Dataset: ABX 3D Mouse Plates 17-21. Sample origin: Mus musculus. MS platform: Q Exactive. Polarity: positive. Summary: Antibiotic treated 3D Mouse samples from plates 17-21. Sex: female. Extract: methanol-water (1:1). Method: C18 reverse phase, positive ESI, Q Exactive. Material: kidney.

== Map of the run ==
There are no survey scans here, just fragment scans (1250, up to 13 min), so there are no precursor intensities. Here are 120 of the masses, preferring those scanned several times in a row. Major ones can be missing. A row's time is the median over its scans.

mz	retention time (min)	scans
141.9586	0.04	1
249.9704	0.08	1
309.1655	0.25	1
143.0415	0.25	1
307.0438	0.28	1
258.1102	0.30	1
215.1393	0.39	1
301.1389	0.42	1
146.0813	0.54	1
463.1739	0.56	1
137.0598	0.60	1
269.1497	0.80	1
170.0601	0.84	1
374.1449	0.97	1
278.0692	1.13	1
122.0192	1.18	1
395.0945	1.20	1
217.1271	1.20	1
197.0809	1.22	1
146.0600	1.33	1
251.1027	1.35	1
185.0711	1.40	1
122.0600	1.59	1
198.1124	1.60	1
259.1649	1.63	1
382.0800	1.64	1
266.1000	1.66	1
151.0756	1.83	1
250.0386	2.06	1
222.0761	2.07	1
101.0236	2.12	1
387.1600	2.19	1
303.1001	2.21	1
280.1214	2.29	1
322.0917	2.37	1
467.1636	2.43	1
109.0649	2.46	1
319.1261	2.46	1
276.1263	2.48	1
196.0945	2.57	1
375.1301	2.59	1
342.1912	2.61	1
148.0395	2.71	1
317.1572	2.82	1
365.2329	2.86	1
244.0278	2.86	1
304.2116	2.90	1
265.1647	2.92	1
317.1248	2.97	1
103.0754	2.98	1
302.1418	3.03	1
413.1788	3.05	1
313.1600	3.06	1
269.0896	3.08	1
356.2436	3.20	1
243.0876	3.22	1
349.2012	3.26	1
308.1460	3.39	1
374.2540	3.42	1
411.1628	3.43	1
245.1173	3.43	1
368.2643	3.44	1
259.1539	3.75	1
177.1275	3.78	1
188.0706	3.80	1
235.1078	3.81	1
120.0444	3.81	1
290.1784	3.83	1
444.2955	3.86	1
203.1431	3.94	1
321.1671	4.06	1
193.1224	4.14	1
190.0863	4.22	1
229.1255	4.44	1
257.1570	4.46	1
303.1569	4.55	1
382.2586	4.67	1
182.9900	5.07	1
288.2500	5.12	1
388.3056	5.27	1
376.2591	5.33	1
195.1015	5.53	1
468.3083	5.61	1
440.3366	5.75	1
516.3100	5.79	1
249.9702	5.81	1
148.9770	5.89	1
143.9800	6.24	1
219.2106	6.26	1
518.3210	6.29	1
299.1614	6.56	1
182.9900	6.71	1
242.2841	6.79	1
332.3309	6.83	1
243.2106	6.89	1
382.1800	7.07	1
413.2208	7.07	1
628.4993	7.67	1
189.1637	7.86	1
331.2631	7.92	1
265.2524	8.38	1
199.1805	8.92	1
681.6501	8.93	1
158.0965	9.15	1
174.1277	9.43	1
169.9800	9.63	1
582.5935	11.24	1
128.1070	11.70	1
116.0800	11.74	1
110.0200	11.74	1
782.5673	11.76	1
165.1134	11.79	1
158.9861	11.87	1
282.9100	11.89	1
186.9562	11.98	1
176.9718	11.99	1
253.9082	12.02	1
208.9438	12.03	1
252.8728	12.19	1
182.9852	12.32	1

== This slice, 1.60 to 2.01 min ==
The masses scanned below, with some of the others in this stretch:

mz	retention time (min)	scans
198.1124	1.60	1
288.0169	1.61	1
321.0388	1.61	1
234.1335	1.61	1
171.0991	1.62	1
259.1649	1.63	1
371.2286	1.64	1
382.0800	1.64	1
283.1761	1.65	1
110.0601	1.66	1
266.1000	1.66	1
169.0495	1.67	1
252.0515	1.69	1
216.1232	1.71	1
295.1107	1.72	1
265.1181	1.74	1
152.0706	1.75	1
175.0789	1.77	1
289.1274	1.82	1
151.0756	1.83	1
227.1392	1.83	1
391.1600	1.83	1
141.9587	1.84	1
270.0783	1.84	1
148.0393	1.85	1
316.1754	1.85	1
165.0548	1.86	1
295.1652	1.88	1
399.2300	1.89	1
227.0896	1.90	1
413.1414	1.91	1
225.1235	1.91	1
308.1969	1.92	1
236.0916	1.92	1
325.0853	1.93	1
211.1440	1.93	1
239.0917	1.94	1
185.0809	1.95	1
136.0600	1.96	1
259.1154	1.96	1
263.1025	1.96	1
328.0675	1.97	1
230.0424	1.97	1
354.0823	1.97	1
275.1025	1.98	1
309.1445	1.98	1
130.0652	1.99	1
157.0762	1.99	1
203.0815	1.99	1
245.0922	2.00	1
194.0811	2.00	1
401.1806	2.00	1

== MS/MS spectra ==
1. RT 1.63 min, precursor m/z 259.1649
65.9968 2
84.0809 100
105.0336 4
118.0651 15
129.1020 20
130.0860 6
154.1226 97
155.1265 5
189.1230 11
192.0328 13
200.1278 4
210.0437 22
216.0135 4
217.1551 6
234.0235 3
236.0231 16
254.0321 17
Ion C12H23N2O4+, likely [M+H]+ of C12H22N2O4; structure open. Estimated probability 0.95. Class: Carboxylic acids and derivatives.
Peak assignments: m/z 84.0809 C5H10N+; m/z 118.0651 C8H8N+; m/z 129.1020 C6H13N2O+; m/z 130.0860 C6H12NO2+; m/z 154.1226 C9H16NO+; m/z 189.1230 C8H17N2O3+ (C4H6O lost); m/z 200.1278 C10H18NO3+ (C2H5NO lost); m/z 217.1551 C10H21N2O3+ (C2H2O lost)
Chance of each structure for C12H22N2O4 [M+H]+: CCCC(=O)NCCCCC(NC(C)=O)C(=O)O (in silico), p=0.20; CCCC(=O)NC(CCCCNC(C)=O)C(=O)O (in silico), p=0.04; something else, p=0.76

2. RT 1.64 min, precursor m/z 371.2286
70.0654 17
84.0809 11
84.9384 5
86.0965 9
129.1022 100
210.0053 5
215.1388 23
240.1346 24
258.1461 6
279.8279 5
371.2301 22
Composition C17H31N4O5+; not identified further. Estimated probability 0.98.
Peak assignments: m/z 70.0654 C4H8N+; m/z 84.0809 C5H10N+; m/z 86.0965 C5H12N+; m/z 129.1022 C6H13N2O+; m/z 215.1388 C10H19N2O3+; m/z 240.1346 C11H18N3O3+; m/z 371.2301 C17H31N4O5+ (precursor)

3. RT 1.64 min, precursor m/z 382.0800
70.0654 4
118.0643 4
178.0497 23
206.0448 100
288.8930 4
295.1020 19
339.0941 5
Candidate ion formulas, none certain: C13H20NO10S+, score 0.87. If C13H20NO10S+: assigned product ions: 295.1020 C11H19O9+, 206.0448 C10H8NO4+, 178.0497 C9H8NO3+, 118.0643 C8H8N+, 70.0654 C4H8N+. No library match.

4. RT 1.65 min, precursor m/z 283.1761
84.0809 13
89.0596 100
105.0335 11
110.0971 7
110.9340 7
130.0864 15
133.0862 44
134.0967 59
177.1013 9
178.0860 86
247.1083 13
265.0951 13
Candidate ion formulas, none certain: C13H23N4O3+, score 0.83. Top candidate: [M+H]+ of C13H22N4O3. If C13H23N4O3+: fragment formulas: 178.0860 C10H12NO2+, 177.1013 C10H13N2O+, 134.0967 C9H12N+, 130.0864 C6H12NO2+, 110.0971 C7H12N+, 105.0335 C7H5O+, 84.0809 C5H10N+. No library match.

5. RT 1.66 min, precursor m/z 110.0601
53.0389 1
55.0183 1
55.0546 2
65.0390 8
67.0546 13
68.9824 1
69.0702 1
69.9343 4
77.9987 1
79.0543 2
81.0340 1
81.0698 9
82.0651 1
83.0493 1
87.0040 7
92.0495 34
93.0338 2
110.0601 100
Ion C6H8NO+, likely [M+H]+ of C6H7NO; structure open. Estimated probability 0.94.
Peak assignments: m/z 55.0546 C4H7+ (C2HNO lost); m/z 65.0390 C5H5+ (CH3NO lost); m/z 67.0546 C5H7+ (HNCO lost); m/z 92.0495 C6H6N+ (H2O lost); m/z 93.0338 C6H5O+ (NH3 lost); m/z 110.0601 C6H8NO+ (precursor)

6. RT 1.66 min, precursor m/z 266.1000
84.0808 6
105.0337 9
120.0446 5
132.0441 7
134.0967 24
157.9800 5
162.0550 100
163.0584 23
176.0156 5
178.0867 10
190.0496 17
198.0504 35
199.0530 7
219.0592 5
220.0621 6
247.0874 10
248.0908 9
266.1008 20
Composition C11H17NNaO5+; not identified further. This ion alone may not settle the call. Estimated probability 0.91.
Peak assignments: m/z 84.0808 C5H10N+; m/z 105.0337 C7H5O+; m/z 120.0446 C7H6NO+; m/z 132.0441 C8H6NO+; m/z 134.0967 C9H12N+; m/z 162.0550 C9H8NO2+; m/z 178.0867 C10H12NO2+; m/z 266.1008 C11H17NNaO5+ (precursor)

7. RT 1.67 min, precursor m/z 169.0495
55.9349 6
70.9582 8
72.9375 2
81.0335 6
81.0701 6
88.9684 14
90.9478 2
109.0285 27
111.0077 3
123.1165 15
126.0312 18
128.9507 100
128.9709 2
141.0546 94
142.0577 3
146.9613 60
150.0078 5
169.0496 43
Ion C8H9O4+, likely [M+H]+ of C8H8O4; structure open.

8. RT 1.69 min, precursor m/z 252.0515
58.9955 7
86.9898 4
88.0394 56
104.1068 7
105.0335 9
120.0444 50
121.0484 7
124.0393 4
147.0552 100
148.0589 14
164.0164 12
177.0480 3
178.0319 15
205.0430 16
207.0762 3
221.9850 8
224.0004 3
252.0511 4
Fragments with one fitting formula: 88.0394 C3H6NO2+. No confident formula. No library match.

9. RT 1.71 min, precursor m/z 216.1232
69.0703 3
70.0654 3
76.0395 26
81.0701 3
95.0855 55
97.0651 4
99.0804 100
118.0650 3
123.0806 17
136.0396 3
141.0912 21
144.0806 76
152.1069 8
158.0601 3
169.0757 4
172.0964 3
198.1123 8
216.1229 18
Composition C10H18NO4+; not identified further. Estimated probability 1.00. Class: Carboxylic acids and derivatives.
Peak assignments: m/z 76.0395 C2H6NO2+; m/z 95.0855 C7H11+; m/z 99.0804 C6H11O+; m/z 123.0806 C8H11O+ (C2H7NO3 lost); m/z 141.0912 C8H13O2+ (C2H5NO2 lost); m/z 144.0806 C10H10N+; m/z 152.1069 C9H14NO+ (CH2O2 + H2O lost); m/z 198.1123 C10H16NO3+ (H2O lost); m/z 216.1229 C10H18NO4+ (precursor)

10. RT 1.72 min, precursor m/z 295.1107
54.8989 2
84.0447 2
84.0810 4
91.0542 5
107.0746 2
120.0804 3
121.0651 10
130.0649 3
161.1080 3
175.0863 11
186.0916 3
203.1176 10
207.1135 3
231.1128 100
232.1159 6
Ion C14H19N2O3S+, likely [M+H]+ of C14H18N2O3S; structure open. Estimated probability 0.91. Class: Carboxylic acids and derivatives.
Peak assignments: m/z 91.0542 C7H7+; m/z 121.0651 C8H9O+; m/z 175.0863 C10H11N2O+; m/z 203.1176 C12H15N2O+ (C2H4O2S lost); m/z 231.1128 C13H15N2O2+ (CH4OS lost)

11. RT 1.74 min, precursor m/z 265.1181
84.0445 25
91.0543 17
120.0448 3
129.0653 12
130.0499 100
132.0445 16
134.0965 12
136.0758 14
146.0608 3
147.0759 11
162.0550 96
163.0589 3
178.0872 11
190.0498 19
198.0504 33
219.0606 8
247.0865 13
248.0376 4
[M+H]+ of C13H16N2O4, probably Phenylacetylglutamine, NC(=O)CCC(NC(=O)Cc1ccccc1)C(=O)O. Estimated probability 0.82. Class: Carboxylic acids and derivatives.
Peak assignments: m/z 84.0445 C4H6NO+; m/z 91.0543 C7H7+ benzyl/tropylium; m/z 129.0653 C5H9N2O2+; m/z 130.0499 C5H8NO3+; m/z 132.0445 C8H6NO+; m/z 134.0965 C9H12N+; m/z 136.0758 C8H10NO+; m/z 147.0759 C5H11N2O3+; m/z 162.0550 C9H8NO2+; m/z 178.0872 C10H12NO2+ (C3H5NO2 lost); m/z 190.0498 C10H8NO3+ (C3H9NO lost)
Chance of each structure for C13H16N2O4 [M+H]+: Phenylacetylglutamine, NC(=O)CCC(NC(=O)Cc1ccccc1)C(=O)O, p=0.82; something else, p=0.18

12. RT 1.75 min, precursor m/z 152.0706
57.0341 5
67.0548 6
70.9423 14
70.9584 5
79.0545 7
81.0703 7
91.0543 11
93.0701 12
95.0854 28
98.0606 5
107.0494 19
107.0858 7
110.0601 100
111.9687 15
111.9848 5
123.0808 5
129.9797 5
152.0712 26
Ion C8H10NO2+, likely [M+H]+ of C8H9NO2; structure open. Estimated probability 0.81.
Peak assignments: m/z 57.0341 C3H5O+ (C5H5NO lost); m/z 67.0548 C5H7+ (C3H3NO2 lost); m/z 79.0545 C6H7+ (C2H3NO2 lost); m/z 81.0703 C6H9+ (C2HNO2 lost); m/z 91.0543 C7H7+ (CH3NO2 lost); m/z 93.0701 C7H9+ (CHNO2 lost); m/z 98.0606 C5H8NO+ (C3H2O lost); m/z 107.0494 C7H7O+ (CH3NO lost); m/z 110.0601 C6H8NO+ (C2H2O lost); m/z 152.0712 C8H10NO2+ (precursor)
Chance of each structure for C8H9NO2 [M+H]+: Acetaminophen, CC(=O)Nc1ccc(O)cc1, p=0.49; 3-Acetamidophenol, CC(=O)Nc1cccc(O)c1, p=0.13; N-(6-oxocyclohexa-1,4-dien-1-yl)acetamide, CC(=O)NC1=CCC=CC1=O, p=0.03; something else, p=0.35

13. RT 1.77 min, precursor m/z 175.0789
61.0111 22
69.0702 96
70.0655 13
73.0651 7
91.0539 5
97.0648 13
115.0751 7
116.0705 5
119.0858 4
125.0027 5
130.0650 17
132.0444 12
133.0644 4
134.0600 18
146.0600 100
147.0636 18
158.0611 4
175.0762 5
Fragments with one fitting formula: 97.0648 C6H9O+, 73.0651 C4H9O+, 69.0702 C5H9+. No confident formula. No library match.

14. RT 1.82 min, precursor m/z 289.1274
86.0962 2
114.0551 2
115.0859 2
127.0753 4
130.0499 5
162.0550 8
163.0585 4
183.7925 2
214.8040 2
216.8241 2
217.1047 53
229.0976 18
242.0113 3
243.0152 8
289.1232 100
Fragments with one fitting formula: 130.0499 C5H8NO3+, 127.0753 C7H11O2+. No confident formula. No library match.

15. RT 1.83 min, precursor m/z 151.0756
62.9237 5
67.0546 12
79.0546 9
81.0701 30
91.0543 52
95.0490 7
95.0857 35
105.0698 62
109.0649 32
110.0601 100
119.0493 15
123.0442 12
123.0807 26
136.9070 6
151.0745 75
Composition C9H11O2+; not identified further. Estimated probability 1.00.
Peak assignments: m/z 67.0546 C5H7+ (C4H4O2 lost); m/z 79.0546 C6H7+ (C3H4O2 lost); m/z 81.0701 C6H9+ (C3H2O2 lost); m/z 91.0543 C7H7+ (C2H4O2 lost); m/z 95.0490 C6H7O+ (C3H4O lost); m/z 95.0857 C7H11+ (C2O2 lost); m/z 105.0698 C8H9+ (CH2O2 lost); m/z 109.0649 C7H9O+ (C2H2O lost); m/z 119.0493 C8H7O+ (CH4O lost); m/z 123.0442 C7H7O2+ (C2H4 lost); m/z 123.0807 C8H11O+ (CO lost); m/z 151.0745 C9H11O2+ (precursor)

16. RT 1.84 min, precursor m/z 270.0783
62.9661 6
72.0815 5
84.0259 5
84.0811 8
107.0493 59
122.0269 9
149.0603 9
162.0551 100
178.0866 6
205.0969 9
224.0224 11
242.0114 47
Fragments with one fitting formula: 107.0493 C7H7O+, 84.0811 C5H10N+, 72.0815 C4H10N+. No confident formula. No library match.

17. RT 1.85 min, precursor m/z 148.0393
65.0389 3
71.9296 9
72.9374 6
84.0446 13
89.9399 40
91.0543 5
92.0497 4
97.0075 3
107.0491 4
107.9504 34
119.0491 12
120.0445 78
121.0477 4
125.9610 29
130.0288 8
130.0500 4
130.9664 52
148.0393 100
Ion formula probably C8H6NO2+. The call may need more than this one scan.

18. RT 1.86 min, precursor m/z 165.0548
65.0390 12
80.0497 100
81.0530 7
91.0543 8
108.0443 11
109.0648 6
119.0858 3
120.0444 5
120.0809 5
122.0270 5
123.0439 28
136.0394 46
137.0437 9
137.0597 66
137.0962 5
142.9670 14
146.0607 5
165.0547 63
Ion formula probably C9H9O3+.

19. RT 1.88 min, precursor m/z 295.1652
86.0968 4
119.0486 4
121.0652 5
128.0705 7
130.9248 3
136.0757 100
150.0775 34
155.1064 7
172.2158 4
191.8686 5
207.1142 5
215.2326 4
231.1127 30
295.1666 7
Ion C15H23N2O4+, likely [M+H]+ of C15H22N2O4; structure open. Estimated probability 0.95. Class: Carboxylic acids and derivatives.
Peak assignments: m/z 86.0968 C5H12N+; m/z 121.0652 C8H9O+; m/z 128.0705 C6H10NO2+; m/z 136.0757 C8H10NO+; m/z 155.1064 C9H15O2+; m/z 231.1127 C13H15N2O2+; m/z 295.1666 C15H23N2O4+ (precursor)
Chance of each structure for C15H22N2O4 [M+H]+: H-Tyr-Ile-OH, CCC(C)C(NC(=O)C(N)Cc1ccc(O)cc1)C(=O)O, p=0.23; H-Tyr-Leu-OH, CC(C)CC(NC(=O)C(N)Cc1ccc(O)cc1)C(=O)O, p=0.12; something else, p=0.65

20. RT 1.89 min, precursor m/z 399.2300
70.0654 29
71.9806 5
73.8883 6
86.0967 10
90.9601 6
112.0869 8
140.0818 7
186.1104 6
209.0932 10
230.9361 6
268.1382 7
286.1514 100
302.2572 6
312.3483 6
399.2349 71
Fragments with one fitting formula: 140.0818 C6H10N3O+, 112.0869 C5H10N3+, 86.0967 C5H12N+, 70.0654 C4H8N+. Often a marker: 70.0654 (proline immonium); isomers are possible. No confident formula. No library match.

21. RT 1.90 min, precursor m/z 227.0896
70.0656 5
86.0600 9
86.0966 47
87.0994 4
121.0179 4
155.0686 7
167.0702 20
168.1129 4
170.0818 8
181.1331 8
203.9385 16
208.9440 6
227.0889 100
Fragments with one fitting formula: 170.0818 C8H12NO3+, 86.0600 C4H8NO+, 70.0656 C4H8N+. No confident formula. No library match.

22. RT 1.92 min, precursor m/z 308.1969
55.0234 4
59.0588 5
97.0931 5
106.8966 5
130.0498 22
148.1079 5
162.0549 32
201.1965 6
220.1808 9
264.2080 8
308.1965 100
Precursor loses CO2 to 264.2080. Candidate ion formulas, none certain: C16H26N3O3+, score 0.87. Top candidate: [M+H]+ of C16H25N3O3. If C16H26N3O3+: fragments: 264.2080 C15H26N3O+, 220.1808 C13H22N3+, 162.0549 C9H8NO2+, 148.1079 C5H14N3O2+, 130.0498 C5H8NO3+. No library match.

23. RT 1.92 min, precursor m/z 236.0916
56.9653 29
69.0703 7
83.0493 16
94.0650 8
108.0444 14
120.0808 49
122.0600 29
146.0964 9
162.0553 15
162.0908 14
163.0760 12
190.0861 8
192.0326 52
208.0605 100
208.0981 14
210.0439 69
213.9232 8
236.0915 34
Ion formula probably C12H14NO4+. Estimated probability 0.55.
Peak assignments: m/z 69.0703 C5H9+; m/z 83.0493 C5H7O+; m/z 94.0650 C6H8N+; m/z 108.0444 C6H6NO+; m/z 120.0808 C8H10N+; m/z 122.0600 C7H8NO+; m/z 146.0964 C10H12N+ (C2H2O4 lost); m/z 162.0553 C9H8NO2+ (C3H6O2 lost); m/z 162.0908 C10H12NO+ (C2H2O3 lost); m/z 163.0760 C10H11O2+ (C2H3NO2 lost); m/z 190.0861 C11H12NO2+ (CH2O2 lost); m/z 208.0605 C10H10NO4+ (C2H4 lost); m/z 236.0915 C12H14NO4+ (precursor)

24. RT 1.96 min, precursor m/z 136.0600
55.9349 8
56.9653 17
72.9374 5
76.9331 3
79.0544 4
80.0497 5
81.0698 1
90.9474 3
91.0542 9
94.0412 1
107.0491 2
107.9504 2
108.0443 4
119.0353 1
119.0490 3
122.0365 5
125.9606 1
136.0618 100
Fragments with one fitting formula: 119.0353 C5H3N4+. No confident formula. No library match.

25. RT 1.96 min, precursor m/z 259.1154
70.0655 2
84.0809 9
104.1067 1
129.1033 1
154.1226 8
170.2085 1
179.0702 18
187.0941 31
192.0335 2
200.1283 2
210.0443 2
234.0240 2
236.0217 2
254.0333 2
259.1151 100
Fragments with one fitting formula: 154.1226 C9H16NO+, 84.0809 C5H10N+, 70.0655 C4H8N+. Often a marker: 84.0809 (lysine or pipecolate immonium); isomers are possible. No confident formula. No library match.

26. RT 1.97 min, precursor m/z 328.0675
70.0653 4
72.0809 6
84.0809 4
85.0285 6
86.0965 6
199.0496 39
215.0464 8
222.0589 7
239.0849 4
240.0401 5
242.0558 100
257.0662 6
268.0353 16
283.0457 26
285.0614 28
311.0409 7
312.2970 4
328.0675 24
Precursor loses HNCO to 285.0614, CH3NO to 283.0457. Fragments with one fitting formula: 86.0965 C5H12N+, 85.0285 C4H5O2+, 72.0809 C4H10N+. No confident formula. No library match.

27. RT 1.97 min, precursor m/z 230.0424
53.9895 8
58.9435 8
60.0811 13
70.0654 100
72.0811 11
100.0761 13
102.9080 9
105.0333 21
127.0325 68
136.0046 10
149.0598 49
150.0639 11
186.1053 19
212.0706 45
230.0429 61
Composition C10H9NNaO4+; not identified further. This ion alone may not settle the call.

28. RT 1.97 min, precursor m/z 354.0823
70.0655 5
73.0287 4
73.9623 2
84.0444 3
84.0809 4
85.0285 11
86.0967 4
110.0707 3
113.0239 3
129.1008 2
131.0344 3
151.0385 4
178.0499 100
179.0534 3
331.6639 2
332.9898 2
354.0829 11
Composition C15H16NO9+; not identified further. Estimated probability 0.95. Class: Organooxygen compounds.
Peak assignments: m/z 70.0655 C4H8N+; m/z 73.0287 C3H5O2+; m/z 85.0285 C4H5O2+; m/z 151.0385 C8H7O3+; m/z 178.0499 C9H8NO3+; m/z 354.0829 C15H16NO9+ (precursor)

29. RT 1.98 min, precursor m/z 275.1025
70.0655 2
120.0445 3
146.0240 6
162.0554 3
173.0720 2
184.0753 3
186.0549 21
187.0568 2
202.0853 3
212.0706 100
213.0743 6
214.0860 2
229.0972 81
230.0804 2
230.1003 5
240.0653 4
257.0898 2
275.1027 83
Formula only (level 4): C14H14N2O4, [M+H]+.
Peak assignments: m/z 186.0549 C11H8NO2+ (C3H7NO2 lost); m/z 212.0706 C13H10NO2+ (CH5NO2 lost); m/z 229.0972 C13H13N2O2+ (CH2O2 lost); m/z 275.1027 C14H15N2O4+ (precursor)

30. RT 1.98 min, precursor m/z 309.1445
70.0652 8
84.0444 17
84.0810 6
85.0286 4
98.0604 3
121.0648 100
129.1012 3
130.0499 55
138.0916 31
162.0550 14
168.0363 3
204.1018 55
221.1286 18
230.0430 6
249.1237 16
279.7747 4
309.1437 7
Ion C15H21N2O5+, likely [M+H]+ of C15H20N2O5; structure open. Estimated probability 0.95. Class: Carboxylic acids and derivatives.
Peak assignments: m/z 70.0652 C4H8N+; m/z 84.0444 C4H6NO+; m/z 84.0810 C5H10N+; m/z 85.0286 C4H5O2+; m/z 121.0648 C8H9O+; m/z 130.0499 C5H8NO3+; m/z 138.0916 C8H12NO+; m/z 162.0550 C9H8NO2+; m/z 204.1018 C12H14NO2+; m/z 221.1286 C12H17N2O2+ (C3H4O3 lost); m/z 249.1237 C13H17N2O3+ (C2H4O2 lost); m/z 309.1437 C15H21N2O5+ (precursor)
Chance of each structure for C15H20N2O5 [M+H]+: CC(=O)NC(CCC(=O)NCCc1ccc(O)cc1)C(=O)O (in silico), p=0.15; CC(=O)NC(CCC(=O)O)C(=O)NCCc1ccc(O)cc1, p=0.09; something else, p=0.76

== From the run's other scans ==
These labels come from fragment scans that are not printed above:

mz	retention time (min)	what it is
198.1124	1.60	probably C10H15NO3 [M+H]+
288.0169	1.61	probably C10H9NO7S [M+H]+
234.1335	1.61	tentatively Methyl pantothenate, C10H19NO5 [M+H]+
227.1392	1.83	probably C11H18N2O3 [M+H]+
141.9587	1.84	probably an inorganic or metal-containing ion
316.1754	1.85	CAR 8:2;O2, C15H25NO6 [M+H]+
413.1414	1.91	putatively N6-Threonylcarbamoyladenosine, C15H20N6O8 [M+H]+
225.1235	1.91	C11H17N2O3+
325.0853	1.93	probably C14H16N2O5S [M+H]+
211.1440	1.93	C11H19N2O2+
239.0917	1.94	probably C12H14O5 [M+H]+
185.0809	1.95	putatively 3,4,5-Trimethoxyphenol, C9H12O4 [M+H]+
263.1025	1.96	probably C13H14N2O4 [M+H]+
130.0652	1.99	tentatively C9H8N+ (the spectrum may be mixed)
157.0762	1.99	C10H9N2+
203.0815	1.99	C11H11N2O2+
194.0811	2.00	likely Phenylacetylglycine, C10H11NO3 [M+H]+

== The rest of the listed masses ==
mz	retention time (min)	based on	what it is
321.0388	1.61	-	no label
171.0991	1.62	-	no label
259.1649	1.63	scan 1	probably C12H22N2O4 [M+H]+
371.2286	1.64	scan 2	C17H31N4O5+
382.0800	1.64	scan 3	no label
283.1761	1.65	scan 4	no label
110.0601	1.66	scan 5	probably C6H7NO [M+H]+
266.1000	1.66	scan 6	probably C11H17NNaO5+
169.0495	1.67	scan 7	probably C8H8O4 [M+H]+
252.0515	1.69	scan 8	no label
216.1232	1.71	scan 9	C10H18NO4+
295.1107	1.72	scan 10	probably C14H18N2O3S [M+H]+
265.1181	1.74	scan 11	likely Phenylacetylglutamine, C13H16N2O4 [M+H]+
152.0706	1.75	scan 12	probably C8H9NO2 [M+H]+
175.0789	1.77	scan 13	no label
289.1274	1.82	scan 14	no label
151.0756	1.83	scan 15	C9H11O2+
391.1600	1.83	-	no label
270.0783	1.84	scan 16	no label
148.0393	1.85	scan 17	tentatively C8H6NO2+
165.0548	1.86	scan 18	tentatively C9H9O3+
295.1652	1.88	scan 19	probably C15H22N2O4 [M+H]+
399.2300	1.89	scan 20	no label
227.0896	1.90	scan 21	no label
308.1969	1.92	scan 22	no label
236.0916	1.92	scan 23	tentatively C12H14NO4+
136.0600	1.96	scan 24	no label
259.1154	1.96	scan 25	no label
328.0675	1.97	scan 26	no label
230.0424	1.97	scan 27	probably C10H9NNaO4+
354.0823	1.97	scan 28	C15H16NO9+
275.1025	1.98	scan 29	probably C14H14N2O4 [M+H]+
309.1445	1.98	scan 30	probably C15H20N2O5 [M+H]+
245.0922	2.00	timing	probably [M+H-H2O]+ of the molecule that gives 263.1025 (C13H14N2O4)
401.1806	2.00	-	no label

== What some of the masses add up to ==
- At 1.96 min, 2 masses probably come from one molecule, C13H14N2O4: 263.1025 [M+H]+ and 245.0922 [M+H-H2O]+.